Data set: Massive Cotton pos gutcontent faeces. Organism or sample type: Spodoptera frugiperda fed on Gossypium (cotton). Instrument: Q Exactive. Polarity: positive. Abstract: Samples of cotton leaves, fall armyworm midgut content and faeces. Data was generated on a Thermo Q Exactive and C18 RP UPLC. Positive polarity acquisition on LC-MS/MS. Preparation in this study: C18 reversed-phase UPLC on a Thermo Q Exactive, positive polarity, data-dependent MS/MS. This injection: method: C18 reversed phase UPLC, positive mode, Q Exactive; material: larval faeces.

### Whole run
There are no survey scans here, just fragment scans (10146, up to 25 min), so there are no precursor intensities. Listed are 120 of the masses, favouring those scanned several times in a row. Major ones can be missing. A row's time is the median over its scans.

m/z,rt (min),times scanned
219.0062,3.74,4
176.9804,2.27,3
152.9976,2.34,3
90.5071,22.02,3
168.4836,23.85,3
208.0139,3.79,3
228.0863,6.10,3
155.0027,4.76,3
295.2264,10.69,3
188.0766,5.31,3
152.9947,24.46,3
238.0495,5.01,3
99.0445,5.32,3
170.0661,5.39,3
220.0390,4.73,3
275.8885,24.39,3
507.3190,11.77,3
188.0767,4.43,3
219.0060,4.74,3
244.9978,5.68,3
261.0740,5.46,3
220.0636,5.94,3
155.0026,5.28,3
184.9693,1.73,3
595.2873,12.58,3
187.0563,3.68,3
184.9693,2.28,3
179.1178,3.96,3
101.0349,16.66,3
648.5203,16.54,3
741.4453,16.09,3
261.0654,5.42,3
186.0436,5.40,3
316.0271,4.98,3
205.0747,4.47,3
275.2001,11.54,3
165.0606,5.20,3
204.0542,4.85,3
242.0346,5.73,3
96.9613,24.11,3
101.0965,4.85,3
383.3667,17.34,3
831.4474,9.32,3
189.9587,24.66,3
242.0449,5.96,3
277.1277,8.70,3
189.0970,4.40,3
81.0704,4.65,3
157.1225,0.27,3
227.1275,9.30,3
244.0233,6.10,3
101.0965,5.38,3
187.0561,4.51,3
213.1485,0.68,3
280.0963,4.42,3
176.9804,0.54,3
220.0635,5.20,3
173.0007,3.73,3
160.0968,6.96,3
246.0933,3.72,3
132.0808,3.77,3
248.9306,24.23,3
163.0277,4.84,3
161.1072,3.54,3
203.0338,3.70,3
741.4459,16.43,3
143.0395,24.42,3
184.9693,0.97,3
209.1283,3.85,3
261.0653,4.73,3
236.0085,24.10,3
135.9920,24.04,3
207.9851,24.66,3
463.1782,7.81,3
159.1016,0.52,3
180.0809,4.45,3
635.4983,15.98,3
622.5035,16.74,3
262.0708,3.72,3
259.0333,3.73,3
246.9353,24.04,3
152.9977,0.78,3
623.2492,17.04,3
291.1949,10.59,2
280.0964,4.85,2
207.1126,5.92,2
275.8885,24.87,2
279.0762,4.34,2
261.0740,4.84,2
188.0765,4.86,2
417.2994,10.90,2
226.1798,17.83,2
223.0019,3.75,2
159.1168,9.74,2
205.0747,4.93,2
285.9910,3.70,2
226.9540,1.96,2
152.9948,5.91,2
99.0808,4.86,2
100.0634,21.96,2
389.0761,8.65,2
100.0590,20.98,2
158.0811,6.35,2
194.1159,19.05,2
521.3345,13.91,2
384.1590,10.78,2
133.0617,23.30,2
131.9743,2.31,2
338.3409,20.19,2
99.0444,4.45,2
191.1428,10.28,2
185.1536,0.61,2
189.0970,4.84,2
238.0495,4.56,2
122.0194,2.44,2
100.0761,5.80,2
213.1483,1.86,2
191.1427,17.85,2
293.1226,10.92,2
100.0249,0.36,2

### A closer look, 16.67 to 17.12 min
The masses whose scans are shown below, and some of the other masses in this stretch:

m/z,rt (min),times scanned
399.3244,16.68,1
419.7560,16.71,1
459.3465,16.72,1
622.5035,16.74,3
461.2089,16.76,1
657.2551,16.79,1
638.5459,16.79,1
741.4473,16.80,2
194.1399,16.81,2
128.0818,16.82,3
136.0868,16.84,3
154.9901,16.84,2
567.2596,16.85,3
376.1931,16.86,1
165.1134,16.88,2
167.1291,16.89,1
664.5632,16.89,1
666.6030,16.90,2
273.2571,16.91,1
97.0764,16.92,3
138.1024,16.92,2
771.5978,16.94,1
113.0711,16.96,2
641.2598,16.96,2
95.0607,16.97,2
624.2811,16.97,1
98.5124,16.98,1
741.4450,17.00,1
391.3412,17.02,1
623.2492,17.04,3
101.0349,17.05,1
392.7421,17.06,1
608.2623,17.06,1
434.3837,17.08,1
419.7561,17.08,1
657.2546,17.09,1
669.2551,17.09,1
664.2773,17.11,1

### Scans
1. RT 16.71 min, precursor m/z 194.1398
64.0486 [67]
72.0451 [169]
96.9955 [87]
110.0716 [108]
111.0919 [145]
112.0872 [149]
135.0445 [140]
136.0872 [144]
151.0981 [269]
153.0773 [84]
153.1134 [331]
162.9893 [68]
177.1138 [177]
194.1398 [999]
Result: Composition C9H16N5+; not identified further. Confidence 1.00.
Peaks:
- 110.0716 = C5H8N3+ loss of C4H8N2
- 111.0919 = C6H11N2+ loss of C3H5N3
- 112.0872 = C5H10N3+ loss of C4H6N2
- 136.0872 = C7H10N3+ loss of C2H6N2
- 151.0981 = C7H11N4+ loss of C2H5N
- 153.1134 = C7H13N4+ loss of C2H3N
- 194.1398 = C9H16N5+ (precursor)

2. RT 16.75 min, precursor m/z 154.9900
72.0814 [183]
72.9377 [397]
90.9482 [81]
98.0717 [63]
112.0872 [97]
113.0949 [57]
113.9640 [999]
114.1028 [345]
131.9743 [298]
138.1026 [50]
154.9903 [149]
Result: Likely iron adduct ion: FeC4H7N2O+. Confidence 0.95.

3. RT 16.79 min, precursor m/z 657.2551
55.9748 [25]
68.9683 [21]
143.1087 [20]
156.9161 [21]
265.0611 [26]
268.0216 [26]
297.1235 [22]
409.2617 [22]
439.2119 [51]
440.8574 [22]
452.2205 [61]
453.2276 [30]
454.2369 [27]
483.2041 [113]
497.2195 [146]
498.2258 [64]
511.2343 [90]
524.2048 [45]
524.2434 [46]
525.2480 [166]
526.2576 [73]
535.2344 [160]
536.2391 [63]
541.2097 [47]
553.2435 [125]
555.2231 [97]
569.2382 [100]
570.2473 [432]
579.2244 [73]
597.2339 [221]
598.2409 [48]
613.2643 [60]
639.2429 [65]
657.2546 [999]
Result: Ranked ion formulas (unconfirmed): C34H41O13+ 0.71. The first would be C34H40O13 as [M+H]+. Under C34H41O13+: assigned ions: 639.2429 C34H39O12+, 613.2643 C33H41O11+, 597.2339 C32H37O11+, 579.2244 C32H35O10+, 569.2382 C31H37O10+, 555.2231 C30H35O10+, 553.2435 C31H37O9+, 541.2097 C29H33O10+, 535.2344 C31H35O8+, 525.2480 C30H37O8+, 511.2343 C29H35O8+, 497.2195 C28H33O8+, 483.2041 C27H31O8+, 453.2276 C27H33O6+, 439.2119 C26H31O6+.

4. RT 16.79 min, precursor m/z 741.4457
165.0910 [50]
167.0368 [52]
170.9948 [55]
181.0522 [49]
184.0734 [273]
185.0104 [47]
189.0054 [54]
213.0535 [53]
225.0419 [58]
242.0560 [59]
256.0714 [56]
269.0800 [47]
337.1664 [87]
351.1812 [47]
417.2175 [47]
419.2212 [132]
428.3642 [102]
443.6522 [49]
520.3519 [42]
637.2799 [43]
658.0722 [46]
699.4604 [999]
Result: Ion formula probably C41H67NaO8P+. Another ion of the same compound would help confirm this. Much of the strong signal is not assigned to this ion.

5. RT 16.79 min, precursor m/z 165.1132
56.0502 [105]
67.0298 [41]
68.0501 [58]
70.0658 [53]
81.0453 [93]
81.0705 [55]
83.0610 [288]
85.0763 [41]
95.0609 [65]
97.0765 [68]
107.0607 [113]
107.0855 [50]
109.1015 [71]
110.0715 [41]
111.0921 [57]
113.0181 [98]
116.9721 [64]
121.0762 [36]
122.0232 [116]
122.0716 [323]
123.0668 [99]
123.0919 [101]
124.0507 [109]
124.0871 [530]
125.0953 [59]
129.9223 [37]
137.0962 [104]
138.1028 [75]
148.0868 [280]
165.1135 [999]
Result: Composition C8H13N4+; not identified further. Confidence 1.00.
Peaks:
- 56.0502 = C3H6N+
- 67.0298 = C3H3N2+ loss of C5H10N2
- 68.0501 = C4H6N+ loss of C4H7N3
- 70.0658 = C4H8N+ loss of C4H5N3
- 81.0453 = C4H5N2+ loss of C4H8N2
- 81.0705 = C6H9+ loss of C2H4N4
- 83.0610 = C4H7N2+ loss of C4H6N2
- 85.0763 = C4H9N2+ loss of C4H4N2
- 95.0609 = C5H7N2+ loss of C3H6N2
- 97.0765 = C5H9N2+ loss of C3H4N2
- 107.0607 = C6H7N2+ loss of C2H6N2
- 110.0715 = C5H8N3+ loss of C3H5N
- 111.0921 = C6H11N2+ loss of C2H2N2
- 121.0762 = C7H9N2+ loss of CH4N2
- 122.0716 = C6H8N3+ loss of C2H5N
- 123.0668 = C5H7N4+ loss of C3H6
- 123.0919 = C7H11N2+ loss of CH2N2
- 124.0871 = C6H10N3+ loss of C2H3N
- 138.1028 = C7H12N3+ loss of HCN
- 148.0868 = C8H10N3+ loss of NH3
- 165.1135 = C8H13N4+ (precursor)

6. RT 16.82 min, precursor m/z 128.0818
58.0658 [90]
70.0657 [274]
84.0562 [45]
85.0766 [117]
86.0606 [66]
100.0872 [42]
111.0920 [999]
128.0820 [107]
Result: Ion formula probably C5H10N3O+. Much of the strong signal is not assigned to this ion.

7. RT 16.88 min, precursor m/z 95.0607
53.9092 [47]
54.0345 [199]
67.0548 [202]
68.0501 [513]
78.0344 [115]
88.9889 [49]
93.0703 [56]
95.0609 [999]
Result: Composition C5H7N2+; not identified further. Confidence 1.00.
Peaks:
- 54.0345 = C3H4N+ loss of C2H3N
- 68.0501 = C4H6N+ loss of HCN
- 78.0344 = C5H4N+ loss of NH3
- 95.0609 = C5H7N2+ (precursor)

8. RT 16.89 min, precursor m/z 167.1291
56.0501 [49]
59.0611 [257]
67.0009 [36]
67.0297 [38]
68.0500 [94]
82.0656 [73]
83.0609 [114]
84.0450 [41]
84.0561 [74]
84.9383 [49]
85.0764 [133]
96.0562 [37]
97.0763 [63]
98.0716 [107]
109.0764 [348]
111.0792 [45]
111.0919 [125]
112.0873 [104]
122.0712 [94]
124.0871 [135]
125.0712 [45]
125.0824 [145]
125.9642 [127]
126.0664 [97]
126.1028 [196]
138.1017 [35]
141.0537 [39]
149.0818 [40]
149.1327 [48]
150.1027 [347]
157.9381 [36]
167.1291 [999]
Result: Composition C8H15N4+; not identified further. Confidence 0.99.
Peaks:
- 56.0501 = C3H6N+
- 59.0611 = C2H7N2+
- 67.0297 = C3H3N2+
- 68.0500 = C4H6N+ loss of C4H9N3
- 82.0656 = C5H8N+ loss of C3H7N3
- 83.0609 = C4H7N2+ loss of C4H8N2
- 84.0561 = C3H6N3+ loss of C5H9N
- 85.0764 = C4H9N2+ loss of C4H6N2
- 96.0562 = C4H6N3+ loss of C4H9N
- 97.0763 = C5H9N2+ loss of C3H6N2
- 98.0716 = C4H8N3+ loss of C4H7N
- 109.0764 = C6H9N2+ loss of C2H6N2
- 111.0919 = C6H11N2+ loss of C2H4N2
- 112.0873 = C5H10N3+ loss of C3H5N
- 122.0712 = C6H8N3+ loss of C2H7N
- 124.0871 = C6H10N3+ loss of C2H5N
- 125.0824 = C5H9N4+ loss of C3H6
- 126.1028 = C6H12N3+ loss of C2H3N
- 150.1027 = C8H12N3+ loss of NH3
- 167.1291 = C8H15N4+ (precursor)

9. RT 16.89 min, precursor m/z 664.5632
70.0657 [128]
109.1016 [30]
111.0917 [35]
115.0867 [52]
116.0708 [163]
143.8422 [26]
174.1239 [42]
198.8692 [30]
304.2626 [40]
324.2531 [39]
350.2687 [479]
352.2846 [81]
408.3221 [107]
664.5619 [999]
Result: Fragments with one fitting formula: 174.1239 C7H16N3O2+, 116.0708 C5H10NO2+, 115.0867 C5H11N2O+, 111.0917 C6H11N2+, 109.1016 C8H13+, 70.0657 C4H8N+. Possible markers: 70.0657 (proline immonium).

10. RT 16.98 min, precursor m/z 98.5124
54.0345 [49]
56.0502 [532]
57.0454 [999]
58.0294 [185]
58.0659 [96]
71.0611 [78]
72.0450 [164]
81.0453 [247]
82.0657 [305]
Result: Not annotated.

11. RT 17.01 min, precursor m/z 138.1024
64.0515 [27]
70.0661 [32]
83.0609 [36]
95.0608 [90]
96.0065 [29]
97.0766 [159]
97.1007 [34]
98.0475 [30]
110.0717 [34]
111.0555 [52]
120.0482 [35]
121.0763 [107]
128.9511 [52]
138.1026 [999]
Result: Composition C7H12N3+; not identified further. Confidence 0.98.
Peaks:
- 70.0661 = C4H8N+ loss of C3H4N2
- 83.0609 = C4H7N2+ loss of C3H5N
- 95.0608 = C5H7N2+ loss of C2H5N
- 97.0766 = C5H9N2+ loss of C2H3N
- 110.0717 = C5H8N3+ loss of C2H4
- 121.0763 = C7H9N2+ loss of NH3
- 138.1026 = C7H12N3+ (precursor)

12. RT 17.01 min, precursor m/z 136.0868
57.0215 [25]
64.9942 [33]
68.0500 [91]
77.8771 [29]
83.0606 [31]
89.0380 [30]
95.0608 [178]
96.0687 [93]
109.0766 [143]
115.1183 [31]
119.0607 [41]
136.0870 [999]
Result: Composition C7H10N3+; not identified further. Confidence 1.00.
Peaks:
- 68.0500 = C4H6N+ loss of C3H4N2
- 83.0606 = C4H7N2+ loss of C3H3N
- 95.0608 = C5H7N2+ loss of C2H3N
- 109.0766 = C6H9N2+ loss of HCN
- 119.0607 = C7H7N2+ loss of NH3
- 136.0870 = C7H10N3+ (precursor)

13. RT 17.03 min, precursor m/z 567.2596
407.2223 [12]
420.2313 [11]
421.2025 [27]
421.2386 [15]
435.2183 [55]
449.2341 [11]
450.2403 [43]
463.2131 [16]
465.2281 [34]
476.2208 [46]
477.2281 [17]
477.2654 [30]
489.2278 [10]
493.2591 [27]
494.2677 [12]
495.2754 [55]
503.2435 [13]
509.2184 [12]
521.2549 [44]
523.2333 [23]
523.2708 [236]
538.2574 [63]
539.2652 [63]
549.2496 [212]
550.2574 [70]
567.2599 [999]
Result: C33H35N4O5+; most likely C33H34N4O5 as [M+H]+. No structure assigned. Confidence 0.95. Likely class: Tetrapyrroles and derivatives.
Candidates for C33H34N4O5 [M+H]+, with the chance of each:
- C=Cc1c2[nH]c(c1C)C=C1NC(=C3c4[nH]c(c(C)c4C(=O)C3C(=O)O)C=c3[nH]c(c(C)c3C)=C2)C(CCC(=O)O)C1C (0.08)
- C=CC1=c2cc(C)c([nH]2)=Cc2[nH]c(c(CCC(=O)O)c2C)C=c2[nH]c(c(C)c2CCC(=O)O)=C(C=O)c2cc(C)c1[nH]2 (0.04)
- something else (0.88)
Peaks:
- 407.2223 = C26H31O4+
- 463.2131 = C29H27N4O2+
- 465.2281 = C29H29N4O2+
- 476.2208 = C27H30N3O5+ loss of C6H5N
- 477.2281 = C30H29N4O2+ loss of C3H6O3
- 477.2654 = C31H33N4O+ loss of C2H2O4
- 495.2754 = C31H35N4O2+ loss of C2O3
- 509.2184 = C30H29N4O4+ loss of C3H6O
- 521.2549 = C32H33N4O3+ loss of CH2O2
- 523.2333 = C31H31N4O4+ loss of C2H4O
- 523.2708 = C32H35N4O3+ loss of CO2
- 538.2574 = C32H34N4O4+•
- 539.2652 = C32H35N4O4+ loss of CO
- 549.2496 = C33H33N4O4+ loss of H2O
- 550.2574 = C33H34N4O4+•
- 567.2599 = C33H35N4O5+ (precursor)

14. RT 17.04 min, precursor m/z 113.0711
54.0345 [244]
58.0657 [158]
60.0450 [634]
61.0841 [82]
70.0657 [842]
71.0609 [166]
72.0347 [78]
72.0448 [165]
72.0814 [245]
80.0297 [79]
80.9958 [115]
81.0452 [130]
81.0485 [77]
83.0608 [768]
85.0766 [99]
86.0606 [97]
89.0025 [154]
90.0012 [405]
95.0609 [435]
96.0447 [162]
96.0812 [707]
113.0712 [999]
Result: C5H9N2O+; most likely C5H8N2O as [M+H]+. No structure assigned. Confidence 0.74.
Candidates for C5H8N2O [M+H]+, with the chance of each:
- 3-(2-oxoethylamino)propanenitrile, N#CCCNCC=O (0.13)
- 2H-pyrimidin-1-ylmethanol, OCN1C=CC=NC1 (0.09)
- something else (0.78)
Peaks:
- 54.0345 = C3H4N+ loss of C2H5NO
- 58.0657 = C3H8N+ loss of C2HNO
- 60.0450 = C2H6NO+ loss of C3H3N
- 70.0657 = C4H8N+ loss of HNCO
- 71.0609 = C3H7N2+ loss of C2H2O
- 72.0448 = C3H6NO+ loss of C2H3N
- 81.0452 = C4H5N2+ loss of CH4O
- 83.0608 = C4H7N2+ loss of CH2O
- 85.0766 = C4H9N2+ loss of CO
- 86.0606 = C4H8NO+ loss of HCN
- 95.0609 = C5H7N2+ loss of H2O
- 96.0447 = C5H6NO+ loss of NH3
- 113.0712 = C5H9N2O+ (precursor)

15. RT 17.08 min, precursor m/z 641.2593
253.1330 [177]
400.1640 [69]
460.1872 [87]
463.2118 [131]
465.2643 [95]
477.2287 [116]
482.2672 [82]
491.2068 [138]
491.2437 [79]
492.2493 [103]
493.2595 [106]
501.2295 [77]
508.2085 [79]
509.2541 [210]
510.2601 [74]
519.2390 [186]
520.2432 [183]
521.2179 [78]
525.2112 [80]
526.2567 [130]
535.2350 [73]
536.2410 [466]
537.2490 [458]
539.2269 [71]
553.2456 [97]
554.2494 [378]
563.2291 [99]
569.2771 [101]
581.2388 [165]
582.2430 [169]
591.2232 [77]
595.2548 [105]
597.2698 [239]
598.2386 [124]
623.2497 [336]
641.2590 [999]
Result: Ion formula probably C35H37N4O8+. Confidence 0.51.
Peaks:
- 400.1640 = C21H24N2O6+•
- 460.1872 = C26H26N3O5+
- 463.2118 = C28H31O6+
- 482.2672 = C30H34N4O2+•
- 491.2068 = C29H31O7+
- 508.2085 = C27H30N3O7+
- 525.2112 = C27H31N3O8+•
- 536.2410 = C29H34N3O7+
- 539.2269 = C28H33N3O8+•
- 553.2456 = C32H33N4O5+ loss of C3H4O3
- 563.2291 = C33H31N4O5+ loss of C2H6O3
- 569.2771 = C33H37N4O5+ loss of C2O3
- 581.2388 = C33H33N4O6+ loss of C2H4O2
- 591.2232 = C34H31N4O6+
- 595.2548 = C34H35N4O6+ loss of CH2O2
- 623.2497 = C35H35N4O7+ loss of H2O
- 641.2590 = C35H37N4O8+ (precursor)

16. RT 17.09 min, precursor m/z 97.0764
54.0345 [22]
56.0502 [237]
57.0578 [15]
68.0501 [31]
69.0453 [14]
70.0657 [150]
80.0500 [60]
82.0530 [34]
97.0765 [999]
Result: Composition C5H9N2+; not identified further. Confidence 1.00.
Peaks:
- 54.0345 = C3H4N+ loss of C2H5N
- 56.0502 = C3H6N+ loss of C2H3N
- 68.0501 = C4H6N+ loss of CH3N
- 69.0453 = C3H5N2+ loss of C2H4
- 70.0657 = C4H8N+ loss of HCN
- 80.0500 = C5H6N+ loss of NH3
- 97.0765 = C5H9N2+ (precursor)

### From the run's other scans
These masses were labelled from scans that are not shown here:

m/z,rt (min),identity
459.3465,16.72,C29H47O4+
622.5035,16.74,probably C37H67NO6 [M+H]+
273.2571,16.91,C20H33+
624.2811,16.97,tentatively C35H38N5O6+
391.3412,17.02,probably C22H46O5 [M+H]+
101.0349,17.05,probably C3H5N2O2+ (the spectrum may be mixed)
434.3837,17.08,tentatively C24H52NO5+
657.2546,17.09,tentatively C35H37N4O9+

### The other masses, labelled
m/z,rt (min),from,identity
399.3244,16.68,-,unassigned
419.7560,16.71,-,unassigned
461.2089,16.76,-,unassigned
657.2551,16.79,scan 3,unassigned
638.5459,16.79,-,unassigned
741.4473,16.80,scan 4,tentatively C41H67NaO8P+ (the spectrum may be mixed)
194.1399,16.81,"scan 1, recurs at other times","C9H16N5+ (perhaps background, or a peak's tail)"
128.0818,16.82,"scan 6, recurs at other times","tentatively C5H10N3O+ (the spectrum may be mixed) (perhaps background, or a peak's tail)"
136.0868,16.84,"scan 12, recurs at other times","C7H10N3+ (perhaps background, or a peak's tail)"
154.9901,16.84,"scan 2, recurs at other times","probably an iron adduct ion (perhaps background, or a peak's tail)"
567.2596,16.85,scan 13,probably C33H34N4O5 [M+H]+
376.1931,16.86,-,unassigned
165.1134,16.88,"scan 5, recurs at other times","C8H13N4+ (perhaps background, or a peak's tail)"
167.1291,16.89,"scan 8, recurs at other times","C8H15N4+ (perhaps background, or a peak's tail)"
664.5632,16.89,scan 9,unassigned
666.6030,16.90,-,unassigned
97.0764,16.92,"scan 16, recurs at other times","C5H9N2+ (perhaps background, or a peak's tail)"
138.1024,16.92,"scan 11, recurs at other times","C7H12N3+ (perhaps background, or a peak's tail)"
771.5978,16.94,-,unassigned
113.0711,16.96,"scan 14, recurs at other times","probably C5H8N2O [M+H]+ (perhaps background, or a peak's tail)"
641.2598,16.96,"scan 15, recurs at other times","tentatively C35H37N4O8+ (perhaps background, or a peak's tail)"
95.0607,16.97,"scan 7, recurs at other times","C5H7N2+ (perhaps background, or a peak's tail)"
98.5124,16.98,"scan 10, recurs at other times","unassigned (perhaps background, or a peak's tail)"
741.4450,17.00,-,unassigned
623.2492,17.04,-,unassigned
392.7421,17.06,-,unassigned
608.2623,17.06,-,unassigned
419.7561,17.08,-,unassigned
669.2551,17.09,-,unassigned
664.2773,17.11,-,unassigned